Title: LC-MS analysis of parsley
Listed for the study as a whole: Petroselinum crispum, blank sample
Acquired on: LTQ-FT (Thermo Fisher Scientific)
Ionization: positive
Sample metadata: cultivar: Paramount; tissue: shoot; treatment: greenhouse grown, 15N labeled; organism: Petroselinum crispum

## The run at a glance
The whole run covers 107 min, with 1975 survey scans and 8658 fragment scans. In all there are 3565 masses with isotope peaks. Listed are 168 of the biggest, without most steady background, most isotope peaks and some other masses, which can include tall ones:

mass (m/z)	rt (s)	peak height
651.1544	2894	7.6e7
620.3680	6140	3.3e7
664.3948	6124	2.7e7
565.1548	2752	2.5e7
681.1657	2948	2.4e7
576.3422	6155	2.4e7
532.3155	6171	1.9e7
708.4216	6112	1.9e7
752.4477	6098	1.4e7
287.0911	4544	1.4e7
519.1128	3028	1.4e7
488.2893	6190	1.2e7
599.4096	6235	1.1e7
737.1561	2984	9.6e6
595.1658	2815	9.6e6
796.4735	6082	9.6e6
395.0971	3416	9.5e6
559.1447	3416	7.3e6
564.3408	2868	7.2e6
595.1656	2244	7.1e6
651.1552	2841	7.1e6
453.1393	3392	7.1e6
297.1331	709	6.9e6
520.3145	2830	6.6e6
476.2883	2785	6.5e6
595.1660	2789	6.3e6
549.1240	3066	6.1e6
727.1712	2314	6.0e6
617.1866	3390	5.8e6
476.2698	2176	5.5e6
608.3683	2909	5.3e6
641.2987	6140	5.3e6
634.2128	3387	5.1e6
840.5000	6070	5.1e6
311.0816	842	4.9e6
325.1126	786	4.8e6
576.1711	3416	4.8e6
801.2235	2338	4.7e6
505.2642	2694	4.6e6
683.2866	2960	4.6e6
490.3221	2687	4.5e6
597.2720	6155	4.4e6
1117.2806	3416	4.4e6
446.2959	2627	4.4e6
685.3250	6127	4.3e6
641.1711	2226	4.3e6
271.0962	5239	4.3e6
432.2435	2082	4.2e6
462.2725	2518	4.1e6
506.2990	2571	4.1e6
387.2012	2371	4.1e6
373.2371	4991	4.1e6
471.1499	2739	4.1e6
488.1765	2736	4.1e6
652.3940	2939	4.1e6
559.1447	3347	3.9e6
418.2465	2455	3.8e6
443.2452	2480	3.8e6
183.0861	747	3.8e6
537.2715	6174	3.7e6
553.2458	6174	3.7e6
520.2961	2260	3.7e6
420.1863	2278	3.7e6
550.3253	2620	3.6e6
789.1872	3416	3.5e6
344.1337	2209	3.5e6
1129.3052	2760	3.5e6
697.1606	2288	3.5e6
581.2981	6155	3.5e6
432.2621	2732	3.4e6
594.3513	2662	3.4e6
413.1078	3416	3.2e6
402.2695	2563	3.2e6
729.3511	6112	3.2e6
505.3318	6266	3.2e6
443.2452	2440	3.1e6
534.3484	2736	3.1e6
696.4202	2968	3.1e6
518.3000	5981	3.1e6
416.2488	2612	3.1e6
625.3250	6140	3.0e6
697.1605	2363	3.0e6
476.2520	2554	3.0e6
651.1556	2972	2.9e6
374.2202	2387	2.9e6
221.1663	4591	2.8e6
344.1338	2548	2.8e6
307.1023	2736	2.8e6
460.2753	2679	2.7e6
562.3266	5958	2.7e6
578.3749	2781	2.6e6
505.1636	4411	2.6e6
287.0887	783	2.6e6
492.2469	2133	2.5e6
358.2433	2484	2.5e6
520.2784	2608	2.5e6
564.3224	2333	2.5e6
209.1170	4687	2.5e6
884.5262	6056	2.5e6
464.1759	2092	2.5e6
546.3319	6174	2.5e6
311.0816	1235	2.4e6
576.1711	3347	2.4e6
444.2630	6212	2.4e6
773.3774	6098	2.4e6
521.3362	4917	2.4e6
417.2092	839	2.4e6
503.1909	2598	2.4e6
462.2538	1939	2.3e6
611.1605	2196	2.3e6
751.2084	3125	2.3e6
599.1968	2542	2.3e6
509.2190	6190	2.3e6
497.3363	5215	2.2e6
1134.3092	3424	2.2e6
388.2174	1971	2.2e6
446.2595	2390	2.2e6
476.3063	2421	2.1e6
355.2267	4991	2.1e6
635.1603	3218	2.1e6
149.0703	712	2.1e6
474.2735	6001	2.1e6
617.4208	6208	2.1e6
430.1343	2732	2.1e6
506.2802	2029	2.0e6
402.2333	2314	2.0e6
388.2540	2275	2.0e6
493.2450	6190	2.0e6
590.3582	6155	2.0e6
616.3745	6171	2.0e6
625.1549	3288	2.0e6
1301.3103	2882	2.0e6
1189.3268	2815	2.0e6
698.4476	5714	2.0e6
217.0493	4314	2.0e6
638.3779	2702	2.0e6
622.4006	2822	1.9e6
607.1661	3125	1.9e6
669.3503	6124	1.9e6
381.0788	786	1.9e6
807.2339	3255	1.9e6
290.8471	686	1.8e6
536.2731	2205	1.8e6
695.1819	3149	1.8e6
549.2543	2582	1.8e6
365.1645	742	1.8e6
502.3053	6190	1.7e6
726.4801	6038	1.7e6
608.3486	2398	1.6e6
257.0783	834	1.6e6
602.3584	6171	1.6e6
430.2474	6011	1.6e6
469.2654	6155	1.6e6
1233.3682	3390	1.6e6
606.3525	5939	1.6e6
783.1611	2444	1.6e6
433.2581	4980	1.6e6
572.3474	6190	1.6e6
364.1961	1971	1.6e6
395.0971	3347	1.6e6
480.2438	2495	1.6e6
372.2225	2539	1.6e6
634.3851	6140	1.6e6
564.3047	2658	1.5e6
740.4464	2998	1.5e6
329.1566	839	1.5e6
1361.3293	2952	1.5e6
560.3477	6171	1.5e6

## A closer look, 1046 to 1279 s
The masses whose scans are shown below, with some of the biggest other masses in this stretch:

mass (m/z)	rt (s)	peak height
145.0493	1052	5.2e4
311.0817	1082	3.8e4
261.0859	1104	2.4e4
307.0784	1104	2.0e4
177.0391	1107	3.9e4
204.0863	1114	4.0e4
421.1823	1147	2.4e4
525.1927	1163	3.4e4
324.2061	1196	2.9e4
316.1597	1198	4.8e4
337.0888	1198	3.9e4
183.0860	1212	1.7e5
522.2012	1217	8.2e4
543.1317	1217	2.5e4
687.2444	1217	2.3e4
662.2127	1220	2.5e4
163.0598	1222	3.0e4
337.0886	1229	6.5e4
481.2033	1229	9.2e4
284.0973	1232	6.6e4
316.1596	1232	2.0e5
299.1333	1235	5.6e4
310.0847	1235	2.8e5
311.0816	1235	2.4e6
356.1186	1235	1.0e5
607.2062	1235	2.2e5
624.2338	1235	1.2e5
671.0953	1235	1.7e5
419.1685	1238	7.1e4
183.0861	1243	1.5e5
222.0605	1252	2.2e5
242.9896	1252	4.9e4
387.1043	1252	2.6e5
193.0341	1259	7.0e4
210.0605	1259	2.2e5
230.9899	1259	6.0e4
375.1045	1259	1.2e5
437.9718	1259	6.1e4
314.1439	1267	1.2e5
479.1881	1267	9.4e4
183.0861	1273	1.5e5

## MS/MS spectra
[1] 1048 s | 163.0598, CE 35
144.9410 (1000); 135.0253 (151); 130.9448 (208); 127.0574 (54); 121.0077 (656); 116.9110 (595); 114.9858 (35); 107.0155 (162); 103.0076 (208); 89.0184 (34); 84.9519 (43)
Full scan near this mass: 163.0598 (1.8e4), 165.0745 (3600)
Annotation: Ion formula probably C6H11O5+. Some main peaks are unassigned, so the spectrum may be mixed.

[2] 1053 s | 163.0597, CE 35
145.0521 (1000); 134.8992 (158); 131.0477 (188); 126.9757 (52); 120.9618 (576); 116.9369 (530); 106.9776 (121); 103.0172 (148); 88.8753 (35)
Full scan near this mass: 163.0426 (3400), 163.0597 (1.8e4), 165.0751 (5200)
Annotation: Ion formula probably C6H11O5+. Some main peaks are unassigned, so the spectrum may be mixed.

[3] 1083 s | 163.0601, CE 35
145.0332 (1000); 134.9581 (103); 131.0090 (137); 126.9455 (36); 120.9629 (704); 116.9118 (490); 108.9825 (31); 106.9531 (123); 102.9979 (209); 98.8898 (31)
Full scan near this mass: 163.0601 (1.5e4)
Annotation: Ion formula probably C6H11O5+. Some main peaks are unassigned, so the spectrum may be mixed.

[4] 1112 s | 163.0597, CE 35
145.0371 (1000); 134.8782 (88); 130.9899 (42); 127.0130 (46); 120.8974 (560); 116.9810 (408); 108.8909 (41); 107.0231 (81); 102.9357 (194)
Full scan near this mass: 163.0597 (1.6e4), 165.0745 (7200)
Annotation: Ion formula probably C6H11O5+. A better scan would help confirm this. Some main peaks are unassigned, so the spectrum may be mixed.

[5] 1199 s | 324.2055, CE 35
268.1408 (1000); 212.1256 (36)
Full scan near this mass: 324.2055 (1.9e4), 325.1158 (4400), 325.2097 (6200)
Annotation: Ion formula probably C20H26N3O+. A better scan would help confirm this. Some main peaks are unassigned, so the spectrum may be mixed.

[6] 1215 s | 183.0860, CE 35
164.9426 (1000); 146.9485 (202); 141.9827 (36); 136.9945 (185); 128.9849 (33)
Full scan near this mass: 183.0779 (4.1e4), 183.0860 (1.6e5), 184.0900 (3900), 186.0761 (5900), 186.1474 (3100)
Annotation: Ion formula probably C6H15O6+. A better scan would help confirm this. Some main peaks are unassigned, so the spectrum may be mixed.

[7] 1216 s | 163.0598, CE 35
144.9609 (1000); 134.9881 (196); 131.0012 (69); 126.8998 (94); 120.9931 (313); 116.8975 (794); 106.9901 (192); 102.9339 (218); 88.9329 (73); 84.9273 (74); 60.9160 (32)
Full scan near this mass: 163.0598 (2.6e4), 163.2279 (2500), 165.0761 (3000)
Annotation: Ion formula probably C6H11O5+. A better scan would help confirm this. Some main peaks are unassigned, so the spectrum may be mixed.

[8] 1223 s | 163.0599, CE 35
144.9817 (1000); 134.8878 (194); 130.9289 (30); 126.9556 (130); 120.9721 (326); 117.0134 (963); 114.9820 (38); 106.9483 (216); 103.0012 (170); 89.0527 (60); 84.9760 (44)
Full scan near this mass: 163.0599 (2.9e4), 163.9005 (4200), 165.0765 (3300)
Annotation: Ion formula probably C6H11O5+. A better scan would help confirm this. Some main peaks are unassigned, so the spectrum may be mixed.

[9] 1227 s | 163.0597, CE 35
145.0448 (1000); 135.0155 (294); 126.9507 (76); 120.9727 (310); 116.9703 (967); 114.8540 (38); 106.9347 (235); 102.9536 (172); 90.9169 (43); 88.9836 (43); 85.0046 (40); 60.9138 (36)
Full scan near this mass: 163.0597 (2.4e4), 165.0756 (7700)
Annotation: Ion formula probably C6H11O5+. Some main peaks are unassigned, so the spectrum may be mixed.

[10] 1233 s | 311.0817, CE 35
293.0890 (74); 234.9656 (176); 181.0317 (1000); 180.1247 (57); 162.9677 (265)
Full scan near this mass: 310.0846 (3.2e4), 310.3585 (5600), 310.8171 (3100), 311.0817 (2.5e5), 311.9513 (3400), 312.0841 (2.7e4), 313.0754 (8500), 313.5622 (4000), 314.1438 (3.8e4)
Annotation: Candidate ion formulas, none certain: C12H15N4O4S+, score 0.09. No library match.

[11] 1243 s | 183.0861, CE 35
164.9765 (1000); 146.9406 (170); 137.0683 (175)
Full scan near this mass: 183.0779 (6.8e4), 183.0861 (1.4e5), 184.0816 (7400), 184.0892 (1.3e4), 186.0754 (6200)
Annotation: Ion formula probably C6H15O6+. Some main peaks are unassigned, so the spectrum may be mixed.

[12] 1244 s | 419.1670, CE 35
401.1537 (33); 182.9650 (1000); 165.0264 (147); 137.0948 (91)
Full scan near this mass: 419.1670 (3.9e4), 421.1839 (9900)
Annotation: Candidate ion formulas, none certain: C17H27N2O10+, score 0.09. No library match.

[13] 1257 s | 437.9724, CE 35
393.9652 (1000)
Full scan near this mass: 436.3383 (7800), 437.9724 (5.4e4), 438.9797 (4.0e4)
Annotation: Likely inorganic or metal-containing ion.

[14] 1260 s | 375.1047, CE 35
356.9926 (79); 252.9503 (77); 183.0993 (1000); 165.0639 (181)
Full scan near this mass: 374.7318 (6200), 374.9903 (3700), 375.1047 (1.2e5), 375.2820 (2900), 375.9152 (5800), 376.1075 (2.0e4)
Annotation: No confident formula. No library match.

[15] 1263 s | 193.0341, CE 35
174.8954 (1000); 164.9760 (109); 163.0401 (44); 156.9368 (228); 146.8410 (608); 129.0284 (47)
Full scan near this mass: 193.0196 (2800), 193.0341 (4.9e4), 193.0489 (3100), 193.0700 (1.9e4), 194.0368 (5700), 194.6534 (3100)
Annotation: Likely inorganic or metal-containing ion.

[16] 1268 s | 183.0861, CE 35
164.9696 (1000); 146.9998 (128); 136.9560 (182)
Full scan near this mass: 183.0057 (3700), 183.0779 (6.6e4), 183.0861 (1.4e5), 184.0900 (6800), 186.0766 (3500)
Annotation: Ion formula probably C6H15O6+. A better scan would help confirm this. Some main peaks are unassigned, so the spectrum may be mixed.

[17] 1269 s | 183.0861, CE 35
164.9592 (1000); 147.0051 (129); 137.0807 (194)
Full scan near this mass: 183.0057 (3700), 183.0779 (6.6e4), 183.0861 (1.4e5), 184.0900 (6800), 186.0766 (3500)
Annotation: Ion formula probably C6H15O6+. Some main peaks are unassigned, so the spectrum may be mixed.

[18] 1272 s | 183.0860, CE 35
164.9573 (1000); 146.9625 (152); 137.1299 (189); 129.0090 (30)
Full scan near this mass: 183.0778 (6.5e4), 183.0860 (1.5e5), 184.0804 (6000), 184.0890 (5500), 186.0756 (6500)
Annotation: Ion formula probably C6H15O6+. A better scan would help confirm this. Some main peaks are unassigned, so the spectrum may be mixed.

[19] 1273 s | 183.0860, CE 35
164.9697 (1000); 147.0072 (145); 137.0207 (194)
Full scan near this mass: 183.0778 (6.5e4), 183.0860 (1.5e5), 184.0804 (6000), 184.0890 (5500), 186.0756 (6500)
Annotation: Ion formula probably C6H15O6+. A better scan would help confirm this. Some main peaks are unassigned, so the spectrum may be mixed.

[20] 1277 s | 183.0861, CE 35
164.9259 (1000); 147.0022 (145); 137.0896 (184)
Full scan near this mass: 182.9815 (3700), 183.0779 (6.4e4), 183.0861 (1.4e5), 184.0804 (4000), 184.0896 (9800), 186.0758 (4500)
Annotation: Ion formula probably C6H15O6+. A better scan would help confirm this. Some main peaks are unassigned, so the spectrum may be mixed.

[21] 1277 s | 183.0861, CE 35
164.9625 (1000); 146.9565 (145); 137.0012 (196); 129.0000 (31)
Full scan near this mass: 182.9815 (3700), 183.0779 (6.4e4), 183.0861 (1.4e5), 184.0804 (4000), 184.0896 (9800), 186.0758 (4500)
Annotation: Ion formula probably C6H15O6+. A better scan would help confirm this. Some main peaks are unassigned, so the spectrum may be mixed.

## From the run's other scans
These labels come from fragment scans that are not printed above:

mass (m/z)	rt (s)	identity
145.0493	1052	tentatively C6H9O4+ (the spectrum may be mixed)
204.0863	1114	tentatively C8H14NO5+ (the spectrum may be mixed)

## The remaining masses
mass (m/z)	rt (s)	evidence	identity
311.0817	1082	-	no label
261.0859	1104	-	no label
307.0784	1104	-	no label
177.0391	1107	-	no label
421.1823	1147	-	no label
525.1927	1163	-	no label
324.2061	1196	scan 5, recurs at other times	tentatively C20H26N3O+ (the spectrum may be mixed) (perhaps background, or a peak's tail)
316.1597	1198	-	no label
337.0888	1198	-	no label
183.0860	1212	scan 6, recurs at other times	tentatively C6H15O6+ (the spectrum may be mixed) (perhaps background, or a peak's tail)
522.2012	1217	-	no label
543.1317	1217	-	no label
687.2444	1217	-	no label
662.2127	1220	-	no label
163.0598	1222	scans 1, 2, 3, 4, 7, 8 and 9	tentatively C6H11O5+ (the spectrum may be mixed)
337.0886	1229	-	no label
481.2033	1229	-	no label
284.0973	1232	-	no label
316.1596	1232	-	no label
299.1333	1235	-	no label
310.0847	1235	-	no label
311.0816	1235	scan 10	no label
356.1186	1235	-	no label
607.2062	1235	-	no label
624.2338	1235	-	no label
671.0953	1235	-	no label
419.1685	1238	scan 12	no label
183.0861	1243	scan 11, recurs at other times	tentatively C6H15O6+ (the spectrum may be mixed) (perhaps background, or a peak's tail)
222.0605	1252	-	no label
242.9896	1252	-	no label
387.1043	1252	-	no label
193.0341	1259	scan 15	probably an inorganic or metal-containing ion
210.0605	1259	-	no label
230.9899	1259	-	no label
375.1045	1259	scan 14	no label
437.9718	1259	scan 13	probably an inorganic or metal-containing ion
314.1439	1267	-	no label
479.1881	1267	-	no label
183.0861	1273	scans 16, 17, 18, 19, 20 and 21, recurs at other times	tentatively C6H15O6+ (the spectrum may be mixed) (perhaps background, or a peak's tail)